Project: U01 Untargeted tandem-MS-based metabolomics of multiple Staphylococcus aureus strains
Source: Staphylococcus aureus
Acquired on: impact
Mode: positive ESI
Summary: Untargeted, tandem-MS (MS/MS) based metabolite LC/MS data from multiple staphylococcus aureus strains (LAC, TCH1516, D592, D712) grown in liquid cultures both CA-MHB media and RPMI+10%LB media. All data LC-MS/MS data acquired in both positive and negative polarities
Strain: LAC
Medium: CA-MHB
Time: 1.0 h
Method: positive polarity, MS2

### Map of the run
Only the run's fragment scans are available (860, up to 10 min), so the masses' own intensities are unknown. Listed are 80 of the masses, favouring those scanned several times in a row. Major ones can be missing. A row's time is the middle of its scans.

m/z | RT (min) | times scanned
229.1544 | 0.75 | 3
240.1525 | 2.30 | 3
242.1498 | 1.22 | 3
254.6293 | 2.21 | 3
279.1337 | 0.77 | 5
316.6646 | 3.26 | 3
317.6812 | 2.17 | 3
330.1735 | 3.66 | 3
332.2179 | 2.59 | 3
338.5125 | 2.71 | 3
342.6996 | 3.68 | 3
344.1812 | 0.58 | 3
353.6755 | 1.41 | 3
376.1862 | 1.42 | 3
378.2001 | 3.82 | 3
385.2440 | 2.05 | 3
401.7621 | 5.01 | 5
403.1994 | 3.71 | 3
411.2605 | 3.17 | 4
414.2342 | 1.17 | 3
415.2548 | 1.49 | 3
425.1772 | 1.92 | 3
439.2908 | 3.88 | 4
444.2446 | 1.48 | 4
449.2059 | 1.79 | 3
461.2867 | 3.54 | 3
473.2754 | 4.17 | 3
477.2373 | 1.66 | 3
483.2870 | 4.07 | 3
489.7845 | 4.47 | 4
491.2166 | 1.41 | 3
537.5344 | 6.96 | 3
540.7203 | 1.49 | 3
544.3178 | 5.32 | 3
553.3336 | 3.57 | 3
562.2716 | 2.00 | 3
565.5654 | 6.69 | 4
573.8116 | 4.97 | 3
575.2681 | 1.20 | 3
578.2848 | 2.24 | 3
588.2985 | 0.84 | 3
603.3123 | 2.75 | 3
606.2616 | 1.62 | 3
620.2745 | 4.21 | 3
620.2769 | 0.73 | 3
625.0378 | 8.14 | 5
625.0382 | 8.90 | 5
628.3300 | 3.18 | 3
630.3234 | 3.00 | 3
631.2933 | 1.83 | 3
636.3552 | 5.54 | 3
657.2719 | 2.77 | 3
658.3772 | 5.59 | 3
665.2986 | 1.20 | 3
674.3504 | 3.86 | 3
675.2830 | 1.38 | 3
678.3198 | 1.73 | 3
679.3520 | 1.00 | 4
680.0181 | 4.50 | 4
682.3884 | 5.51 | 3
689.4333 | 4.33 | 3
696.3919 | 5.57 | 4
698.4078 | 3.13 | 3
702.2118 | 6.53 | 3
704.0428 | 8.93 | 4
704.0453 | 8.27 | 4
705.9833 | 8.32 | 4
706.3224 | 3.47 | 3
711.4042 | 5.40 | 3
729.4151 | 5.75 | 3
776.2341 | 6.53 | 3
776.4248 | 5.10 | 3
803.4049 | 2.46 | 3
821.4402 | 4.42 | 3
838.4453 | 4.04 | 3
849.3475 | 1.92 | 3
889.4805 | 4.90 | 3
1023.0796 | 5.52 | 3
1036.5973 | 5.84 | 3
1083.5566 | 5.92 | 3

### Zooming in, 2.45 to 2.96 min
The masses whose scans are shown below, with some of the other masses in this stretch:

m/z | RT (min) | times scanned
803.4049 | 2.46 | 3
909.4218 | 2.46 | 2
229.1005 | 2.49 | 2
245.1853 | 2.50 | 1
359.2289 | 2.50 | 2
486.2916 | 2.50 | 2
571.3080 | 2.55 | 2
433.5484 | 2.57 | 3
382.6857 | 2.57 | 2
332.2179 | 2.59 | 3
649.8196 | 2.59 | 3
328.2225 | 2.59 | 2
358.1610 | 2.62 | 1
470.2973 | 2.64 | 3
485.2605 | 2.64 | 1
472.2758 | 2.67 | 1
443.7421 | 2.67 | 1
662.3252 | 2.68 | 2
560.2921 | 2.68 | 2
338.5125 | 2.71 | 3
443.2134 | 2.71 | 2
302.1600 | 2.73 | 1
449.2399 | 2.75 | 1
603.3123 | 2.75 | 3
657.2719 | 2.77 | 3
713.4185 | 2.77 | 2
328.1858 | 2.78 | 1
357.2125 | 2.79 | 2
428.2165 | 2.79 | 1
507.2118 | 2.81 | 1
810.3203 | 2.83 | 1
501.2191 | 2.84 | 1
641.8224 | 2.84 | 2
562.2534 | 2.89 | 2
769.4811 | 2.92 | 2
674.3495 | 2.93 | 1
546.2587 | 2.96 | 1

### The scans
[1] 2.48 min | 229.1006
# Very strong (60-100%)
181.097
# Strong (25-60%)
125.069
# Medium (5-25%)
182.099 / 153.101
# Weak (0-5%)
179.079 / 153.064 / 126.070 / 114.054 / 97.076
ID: Tentatively cyclo(methionylpropyl), CSCCC1NC(=O)C2CCCN2C1=O or a related isomer (C10H16N2O2S, [M+H]+).
Fragment ions:
- 125.069 = C6H9N2O+
- 153.101 = C8H13N2O+
- 181.097 = C9H13N2O2+

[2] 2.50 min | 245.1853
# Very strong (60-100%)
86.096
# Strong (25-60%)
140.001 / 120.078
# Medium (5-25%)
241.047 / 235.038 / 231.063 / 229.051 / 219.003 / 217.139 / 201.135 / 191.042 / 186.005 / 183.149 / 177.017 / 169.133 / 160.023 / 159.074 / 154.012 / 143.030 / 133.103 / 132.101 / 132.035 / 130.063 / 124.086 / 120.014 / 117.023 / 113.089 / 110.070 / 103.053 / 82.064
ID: Ion C12H25N2O3+, likely [M+H]+ of C12H24N2O3; structure open.
Fragment ions:
- 82.064 = C5H8N+
- 86.096 = C5H12N+
- 103.053 = C8H7+
- 132.101 = C6H14NO2+
- 169.133 = C9H17N2O+
- 183.149 = C10H19N2O+

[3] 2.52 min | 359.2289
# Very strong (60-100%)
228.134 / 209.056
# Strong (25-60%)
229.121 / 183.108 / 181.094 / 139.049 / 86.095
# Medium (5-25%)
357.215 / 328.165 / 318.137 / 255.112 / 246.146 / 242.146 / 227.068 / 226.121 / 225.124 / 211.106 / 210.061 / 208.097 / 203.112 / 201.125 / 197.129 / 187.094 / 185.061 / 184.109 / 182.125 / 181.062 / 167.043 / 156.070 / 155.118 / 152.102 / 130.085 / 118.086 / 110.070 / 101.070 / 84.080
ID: Ion C16H31N4O5+, likely [M+H]+ of C16H30N4O5; structure open.
Candidates for C16H30N4O5 [M+H]+, with the chance of each:
- Ile-Gln-Val, CCC(C)C(N)C(=O)NC(CCC(N)=O)C(=O)NC(C(=O)O)C(C)C, p=0.07
- Leu-Gln-Val, CC(C)CC(N)C(=O)NC(CCC(N)=O)C(=O)NC(C(=O)O)C(C)C, p=0.04
- none of these, p=0.89
Fragment ions:
- 84.080 = C5H10N+
- 86.095 = C5H12N+
- 101.070 = C4H9N2O+
- 110.070 = C5H8N3+
- 118.086 = C5H12NO2+
- 130.085 = C6H12NO2+
- 139.049 = C6H7N2O2+
- 152.102 = C4H14N3O3+
- 155.118 = C8H15N2O+
- 167.043 = C7H7N2O3+
- 183.108 = C4H15N4O4+
- 197.129 = C10H17N2O2+
- 203.112 = C7H15N4O3+
- 211.106 = C10H15N2O3+
- 226.121 = C15H16NO+

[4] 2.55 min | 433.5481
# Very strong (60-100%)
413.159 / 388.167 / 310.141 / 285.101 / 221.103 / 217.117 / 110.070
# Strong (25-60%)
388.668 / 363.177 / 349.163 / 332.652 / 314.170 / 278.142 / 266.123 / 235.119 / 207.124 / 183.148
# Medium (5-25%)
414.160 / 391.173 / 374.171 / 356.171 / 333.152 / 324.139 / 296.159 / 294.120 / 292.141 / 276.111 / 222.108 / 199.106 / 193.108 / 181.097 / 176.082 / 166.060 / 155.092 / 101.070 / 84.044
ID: Fragments with one fitting formula: 101.070 C4H9N2O+, 84.044 C4H6NO+. No formula scored well. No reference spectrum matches.

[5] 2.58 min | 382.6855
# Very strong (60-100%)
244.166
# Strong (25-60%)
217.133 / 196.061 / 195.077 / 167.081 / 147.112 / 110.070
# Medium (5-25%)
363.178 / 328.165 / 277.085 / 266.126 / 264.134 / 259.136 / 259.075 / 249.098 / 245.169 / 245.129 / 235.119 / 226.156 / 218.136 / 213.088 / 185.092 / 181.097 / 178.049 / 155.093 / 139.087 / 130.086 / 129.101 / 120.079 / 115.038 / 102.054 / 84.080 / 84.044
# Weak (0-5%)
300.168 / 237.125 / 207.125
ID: Fragments with one fitting formula: 139.087 C7H11N2O+, 102.054 C4H8NO2+, 84.080 C5H10N+, 84.044 C4H6NO+. No formula scored well. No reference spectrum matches.

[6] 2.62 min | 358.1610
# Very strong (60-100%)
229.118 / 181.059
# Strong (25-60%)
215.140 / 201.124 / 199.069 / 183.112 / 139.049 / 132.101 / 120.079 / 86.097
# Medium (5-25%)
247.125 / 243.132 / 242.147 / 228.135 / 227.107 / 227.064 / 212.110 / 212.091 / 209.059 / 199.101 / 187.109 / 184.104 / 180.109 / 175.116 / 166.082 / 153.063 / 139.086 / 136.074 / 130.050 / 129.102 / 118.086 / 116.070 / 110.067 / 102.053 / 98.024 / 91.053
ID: Best ion formula, uncertain: C15H24N3O7+.
Fragment ions:
- 86.097 = C5H12N+
- 91.053 = C7H7+
- 98.024 = C4H4NO2+
- 102.053 = C4H8NO2+
- 116.070 = C5H10NO2+
- 118.086 = C5H12NO2+
- 120.079 = C8H10N+
- 129.102 = C6H13N2O+
- 130.050 = C5H8NO3+
- 132.101 = C6H14NO2+
- 136.074 = C8H10NO+
- 139.049 = C6H7N2O2+
- 139.086 = C7H11N2O+
- 166.082 = C4H12N3O4+
- 181.059 = C8H9N2O3+
- 183.112 = C9H15N2O2+
- 199.069 = C8H11N2O4+
- 201.124 = C9H17N2O3+
- 209.059 = C14H9O2+
- 212.091 = C10H14NO4+
- 212.110 = C7H18NO6+
- 227.064 = C9H11N2O5+
- 229.118 = C10H17N2O4+
- 242.147 = C11H20N3O3+
- 243.132 = C11H19N2O4+

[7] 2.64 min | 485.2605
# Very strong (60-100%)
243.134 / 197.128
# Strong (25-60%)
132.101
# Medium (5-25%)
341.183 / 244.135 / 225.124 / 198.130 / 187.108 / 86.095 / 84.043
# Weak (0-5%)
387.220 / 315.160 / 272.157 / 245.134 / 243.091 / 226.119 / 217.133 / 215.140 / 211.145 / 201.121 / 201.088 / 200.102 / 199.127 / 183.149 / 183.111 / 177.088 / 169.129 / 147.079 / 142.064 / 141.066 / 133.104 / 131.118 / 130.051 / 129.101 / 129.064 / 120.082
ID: The ion is C22H37N4O8+. A better scan would help confirm this.
Fragment ions:
- 84.043 = C4H6NO+
- 86.095 = C5H12N+
- 132.101 = C6H14NO2+
- 183.149 = C10H19N2O+
- 187.108 = C8H15N2O3+
- 197.128 = C10H17N2O2+
- 243.134 = C11H19N2O4+

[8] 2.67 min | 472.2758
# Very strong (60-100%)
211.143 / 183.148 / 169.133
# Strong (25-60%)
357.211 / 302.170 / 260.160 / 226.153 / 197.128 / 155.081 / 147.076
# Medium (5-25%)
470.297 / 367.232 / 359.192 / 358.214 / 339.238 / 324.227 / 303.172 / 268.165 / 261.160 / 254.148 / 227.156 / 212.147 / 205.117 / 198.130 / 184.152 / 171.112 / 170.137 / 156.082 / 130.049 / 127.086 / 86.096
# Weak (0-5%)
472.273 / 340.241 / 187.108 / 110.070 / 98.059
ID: Ion C21H38N5O7+, likely [M+H]+ of C21H37N5O7; structure open.
Fragment ions:
- 86.096 = C5H12N+
- 98.059 = C5H8NO+
- 110.070 = C5H8N3+
- 127.086 = C6H11N2O+
- 130.049 = C5H8NO3+
- 147.076 = C5H11N2O3+
- 155.081 = C7H11N2O2+
- 169.133 = C9H17N2O+
- 171.112 = C8H15N2O2+
- 183.148 = C10H19N2O+
- 187.108 = C8H15N2O3+
- 197.128 = C10H17N2O2+
- 205.117 = C8H17N2O4+
- 211.143 = C11H19N2O2+
- 226.153 = C11H20N3O2+
- 254.148 = C12H20N3O3+
- 260.160 = C11H22N3O4+
- 261.160 = C15H21N2O2+
- 268.165 = C13H22N3O3+
- 302.170 = C13H24N3O5+
- 324.227 = C17H30N3O3+
- 357.211 = C16H29N4O5+
- 367.232 = C18H31N4O4+
- 472.273 = C21H38N5O7+ (precursor)

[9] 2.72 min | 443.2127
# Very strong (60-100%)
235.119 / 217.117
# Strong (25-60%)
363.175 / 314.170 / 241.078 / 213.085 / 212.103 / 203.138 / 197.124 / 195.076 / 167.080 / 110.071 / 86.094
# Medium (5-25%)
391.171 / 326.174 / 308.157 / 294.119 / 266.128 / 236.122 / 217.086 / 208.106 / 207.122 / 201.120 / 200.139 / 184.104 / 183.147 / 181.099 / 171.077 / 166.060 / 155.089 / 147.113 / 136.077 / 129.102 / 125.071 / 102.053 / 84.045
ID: Ion C19H31N4O8+, likely [M+H-H2O]+ of C19H32N4O9; structure open. A better scan would help confirm this.
Fragment ions:
- 84.045 = C4H6NO+
- 110.071 = C5H8N3+
- 125.071 = C6H9N2O+
- 129.102 = C6H13N2O+
- 147.113 = C6H15N2O2+
- 166.060 = C7H8N3O2+
- 167.080 = C8H11N2O2+
- 181.099 = C14H13+
- 183.147 = C10H19N2O+
- 195.076 = C9H11N2O3+
- 197.124 = C5H17N4O4+
- 200.139 = C9H18N3O2+
- 203.138 = C9H19N2O3+
- 208.106 = C10H14N3O2+
- 213.085 = C9H13N2O4+
- 217.086 = C13H13O3+
- 217.117 = C9H17N2O4+
- 266.128 = C16H16N3O+
- 314.170 = C14H24N3O5+
- 363.175 = C15H27N2O8+

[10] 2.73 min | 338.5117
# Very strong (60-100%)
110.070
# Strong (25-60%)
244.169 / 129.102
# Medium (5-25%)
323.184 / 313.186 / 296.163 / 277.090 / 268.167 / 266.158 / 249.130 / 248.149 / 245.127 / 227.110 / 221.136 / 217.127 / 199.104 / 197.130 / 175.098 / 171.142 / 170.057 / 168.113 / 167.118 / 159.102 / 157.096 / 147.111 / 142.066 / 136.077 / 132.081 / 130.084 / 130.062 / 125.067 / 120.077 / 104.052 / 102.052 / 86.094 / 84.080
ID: Fragments with one fitting formula: 132.081 C9H10N+, 84.080 C5H10N+. No formula scored well. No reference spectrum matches.

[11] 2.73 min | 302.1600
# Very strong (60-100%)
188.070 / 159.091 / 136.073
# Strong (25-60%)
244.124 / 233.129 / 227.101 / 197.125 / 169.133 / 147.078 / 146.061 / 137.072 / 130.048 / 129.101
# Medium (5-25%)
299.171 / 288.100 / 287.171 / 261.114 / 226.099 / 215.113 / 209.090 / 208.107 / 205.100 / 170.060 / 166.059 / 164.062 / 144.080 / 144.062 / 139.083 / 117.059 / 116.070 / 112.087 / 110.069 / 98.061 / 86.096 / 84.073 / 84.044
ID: Fragments with one fitting formula: 116.070 C5H10NO2+, 98.061 C5H8NO+, 86.096 C5H12N+, 84.044 C4H6NO+. No formula scored well. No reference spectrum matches.

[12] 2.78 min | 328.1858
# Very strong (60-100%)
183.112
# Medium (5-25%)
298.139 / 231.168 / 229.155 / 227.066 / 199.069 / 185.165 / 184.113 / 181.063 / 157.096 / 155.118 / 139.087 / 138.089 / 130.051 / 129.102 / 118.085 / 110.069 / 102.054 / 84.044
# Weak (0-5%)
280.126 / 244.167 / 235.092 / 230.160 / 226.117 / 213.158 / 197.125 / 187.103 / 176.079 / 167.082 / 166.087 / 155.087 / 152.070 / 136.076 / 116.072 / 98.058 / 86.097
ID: Best ion formula, uncertain: C15H26N3O5+.
Fragment ions:
- 84.044 = C4H6NO+
- 102.054 = C4H8NO2+
- 118.085 = C5H12NO2+
- 129.102 = C6H13N2O+
- 138.089 = C8H12NO+
- 139.087 = C7H11N2O+
- 152.070 = C8H10NO2+
- 155.118 = C8H15N2O+
- 157.096 = C7H13N2O2+
- 181.063 = C13H9O+
- 183.112 = C9H15N2O2+
- 185.165 = C10H21N2O+
- 199.069 = C8H11N2O4+
- 227.066 = C9H11N2O5+
- 229.155 = C11H21N2O3+
- 231.168 = C11H23N2O3+
- 298.139 = C13H20N3O5+

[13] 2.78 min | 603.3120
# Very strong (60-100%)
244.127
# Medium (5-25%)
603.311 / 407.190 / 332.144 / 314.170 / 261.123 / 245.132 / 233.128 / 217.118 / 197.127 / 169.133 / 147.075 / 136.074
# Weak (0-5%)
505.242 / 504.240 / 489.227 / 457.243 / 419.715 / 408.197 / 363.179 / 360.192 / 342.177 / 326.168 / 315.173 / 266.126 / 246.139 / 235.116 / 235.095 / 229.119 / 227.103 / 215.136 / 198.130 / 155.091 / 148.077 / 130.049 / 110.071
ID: Likely CC(C)C(N)C(=O)N1CCCC1C(=O)NC(Cc1ccc(O)cc1)C(=O)N1CCCC1C(=O)NC(CCC(N)=O)C(=O)O or a close isomer (C29H42N6O8, [M+H]+).
Fragment ions:
- 147.075 = C5H11N2O3+
- 169.133 = C9H17N2O+
- 197.127 = C10H17N2O2+
- 233.128 = C13H17N2O2+
- 244.127 = C10H18N3O4+
- 261.123 = C14H17N2O3+
- 314.170 = C14H24N3O5+
- 332.144 = C13H22N3O7+
- 407.190 = C19H27N4O6+
- 504.240 = C24H34N5O7+
- 603.311 = C29H43N6O8+ (precursor)

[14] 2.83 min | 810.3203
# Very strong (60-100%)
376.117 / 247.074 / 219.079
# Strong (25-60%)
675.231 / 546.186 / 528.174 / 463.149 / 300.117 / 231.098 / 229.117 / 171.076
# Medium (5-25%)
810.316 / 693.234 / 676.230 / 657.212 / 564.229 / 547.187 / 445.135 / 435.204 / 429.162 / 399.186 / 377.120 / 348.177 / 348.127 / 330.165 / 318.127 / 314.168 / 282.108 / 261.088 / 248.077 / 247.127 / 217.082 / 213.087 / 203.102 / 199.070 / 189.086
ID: Best ion formula, uncertain: C31H52N7O16S+.
Candidates for C31H51N7O16S [M+H]+, with the chance of each:
- CSCCC(NC(=O)C(N)CC(=O)O)C(=O)NC(CCC(=O)O)C(=O)NC(CO)C(=O)NC(C(=O)NC(CCC(=O)O)C(=O)NC(C(=O)O)C(C)C)C(C)O (in silico), p=0.12
- none of these, p=0.88
Fragment ions:
- 171.076 = C7H11N2O3+
- 199.070 = C8H11N2O4+
- 810.316 = C31H52N7O16S+ (precursor)

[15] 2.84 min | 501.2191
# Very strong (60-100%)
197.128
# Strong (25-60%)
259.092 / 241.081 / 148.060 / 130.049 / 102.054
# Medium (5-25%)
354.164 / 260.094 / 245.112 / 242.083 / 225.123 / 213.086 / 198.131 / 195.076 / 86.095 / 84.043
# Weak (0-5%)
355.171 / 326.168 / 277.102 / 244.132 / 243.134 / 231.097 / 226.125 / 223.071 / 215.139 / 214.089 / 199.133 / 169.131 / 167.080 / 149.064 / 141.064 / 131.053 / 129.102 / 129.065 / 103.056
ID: Ion C21H33N4O10+, likely [M+H]+ of C21H32N4O10; structure open. Class: Polypeptides.
Candidates for C21H32N4O10 [M+H]+, with the chance of each:
- CC(C)CC(NC(=O)C1CCC(=O)N1)C(=O)NC(CCC(=O)O)C(=O)NC(CCC(=O)O)C(=O)O (in silico), p=0.08
- CCC(C)C(NC(=O)C1CCC(=O)N1)C(=O)NC(CCC(=O)O)C(=O)NC(CCC(=O)O)C(=O)O (in silico), p=0.07
- none of these, p=0.85
Fragment ions:
- 84.043 = C4H6NO+
- 86.095 = C5H12N+
- 102.054 = C4H8NO2+
- 130.049 = C5H8NO3+
- 148.060 = C5H10NO4+
- 167.080 = C8H11N2O2+
- 195.076 = C9H11N2O3+
- 197.128 = C10H17N2O2+
- 213.086 = C9H13N2O4+
- 225.123 = C11H17N2O3+
- 241.081 = C10H13N2O5+
- 245.112 = C10H17N2O5+
- 259.092 = C10H15N2O6+
- 277.102 = C10H17N2O7+
- 354.164 = C16H24N3O6+

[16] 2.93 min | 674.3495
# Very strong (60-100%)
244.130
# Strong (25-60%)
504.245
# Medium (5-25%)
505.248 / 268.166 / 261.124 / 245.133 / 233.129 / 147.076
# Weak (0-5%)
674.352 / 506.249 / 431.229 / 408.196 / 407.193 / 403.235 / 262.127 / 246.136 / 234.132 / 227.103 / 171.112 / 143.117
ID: Tentatively CC(N)C(=O)NC(C(=O)N1CCCC1C(=O)NC(Cc1ccc(O)cc1)C(=O)N1CCCC1C(=O)NC(CCC(N)=O)C(=O)O)C(C)C or a related isomer (C32H47N7O9, [M+H]+).
Fragment ions:
- 147.076 = C5H11N2O3+
- 233.129 = C13H17N2O2+
- 261.124 = C14H17N2O3+
- 674.352 = C32H48N7O9+ (precursor)

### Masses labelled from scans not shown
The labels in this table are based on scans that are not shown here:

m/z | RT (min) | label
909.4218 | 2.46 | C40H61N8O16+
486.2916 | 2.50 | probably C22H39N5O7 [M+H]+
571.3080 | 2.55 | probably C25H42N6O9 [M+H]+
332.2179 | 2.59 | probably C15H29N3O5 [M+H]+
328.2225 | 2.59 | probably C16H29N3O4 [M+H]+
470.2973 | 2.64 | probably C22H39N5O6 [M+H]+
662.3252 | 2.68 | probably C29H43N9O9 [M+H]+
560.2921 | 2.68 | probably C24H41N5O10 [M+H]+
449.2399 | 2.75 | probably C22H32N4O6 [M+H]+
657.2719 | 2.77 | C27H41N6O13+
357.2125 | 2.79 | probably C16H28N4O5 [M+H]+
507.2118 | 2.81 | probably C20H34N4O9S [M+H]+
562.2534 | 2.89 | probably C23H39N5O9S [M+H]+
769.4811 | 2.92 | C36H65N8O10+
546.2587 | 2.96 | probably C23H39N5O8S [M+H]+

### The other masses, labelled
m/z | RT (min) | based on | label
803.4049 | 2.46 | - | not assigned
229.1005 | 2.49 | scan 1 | tentatively cyclo(methionylpropyl) or an isomer, C10H16N2O2S [M+H]+
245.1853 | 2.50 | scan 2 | probably C12H24N2O3 [M+H]+
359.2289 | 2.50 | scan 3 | probably C16H30N4O5 [M+H]+
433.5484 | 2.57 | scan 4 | not assigned
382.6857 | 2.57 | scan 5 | not assigned
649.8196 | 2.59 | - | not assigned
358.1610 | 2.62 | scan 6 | tentatively C15H24N3O7+
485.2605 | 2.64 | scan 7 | probably C22H37N4O8+
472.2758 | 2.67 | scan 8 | probably C21H37N5O7 [M+H]+
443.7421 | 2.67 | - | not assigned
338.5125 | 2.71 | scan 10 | not assigned
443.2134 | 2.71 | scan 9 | probably C19H32N4O9 [M+H-H2O]+
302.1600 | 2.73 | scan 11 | not assigned
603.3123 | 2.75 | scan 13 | likely CC(C)C(N)C(=O)N1CCCC1C(=O)NC(Cc1ccc(O)cc1)C(=O)N1CCCC1C(=O)NC(CCC(N)=O)C(=O)O or an isomer, C29H42N6O8 [M+H]+
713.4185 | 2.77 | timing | probably [2M+H]+ of the molecule that gives 357.2125 (C16H28N4O5)
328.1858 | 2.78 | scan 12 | tentatively C15H26N3O5+
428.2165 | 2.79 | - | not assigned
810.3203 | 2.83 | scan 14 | tentatively C31H52N7O16S+
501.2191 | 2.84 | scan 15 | probably C21H32N4O10 [M+H]+
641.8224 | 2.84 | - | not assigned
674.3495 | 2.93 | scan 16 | tentatively CC(N)C(=O)NC(C(=O)N1CCCC1C(=O)NC(Cc1ccc(O)cc1)C(=O)N1CCCC1C(=O)NC(CCC(N)=O)C(=O)O)C(C)C or an isomer, C32H47N7O9 [M+H]+

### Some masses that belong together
- At 2.79 min, 2 masses probably come from one molecule, C16H28N4O5: 357.2125 [M+H]+ and 713.4185 [2M+H]+.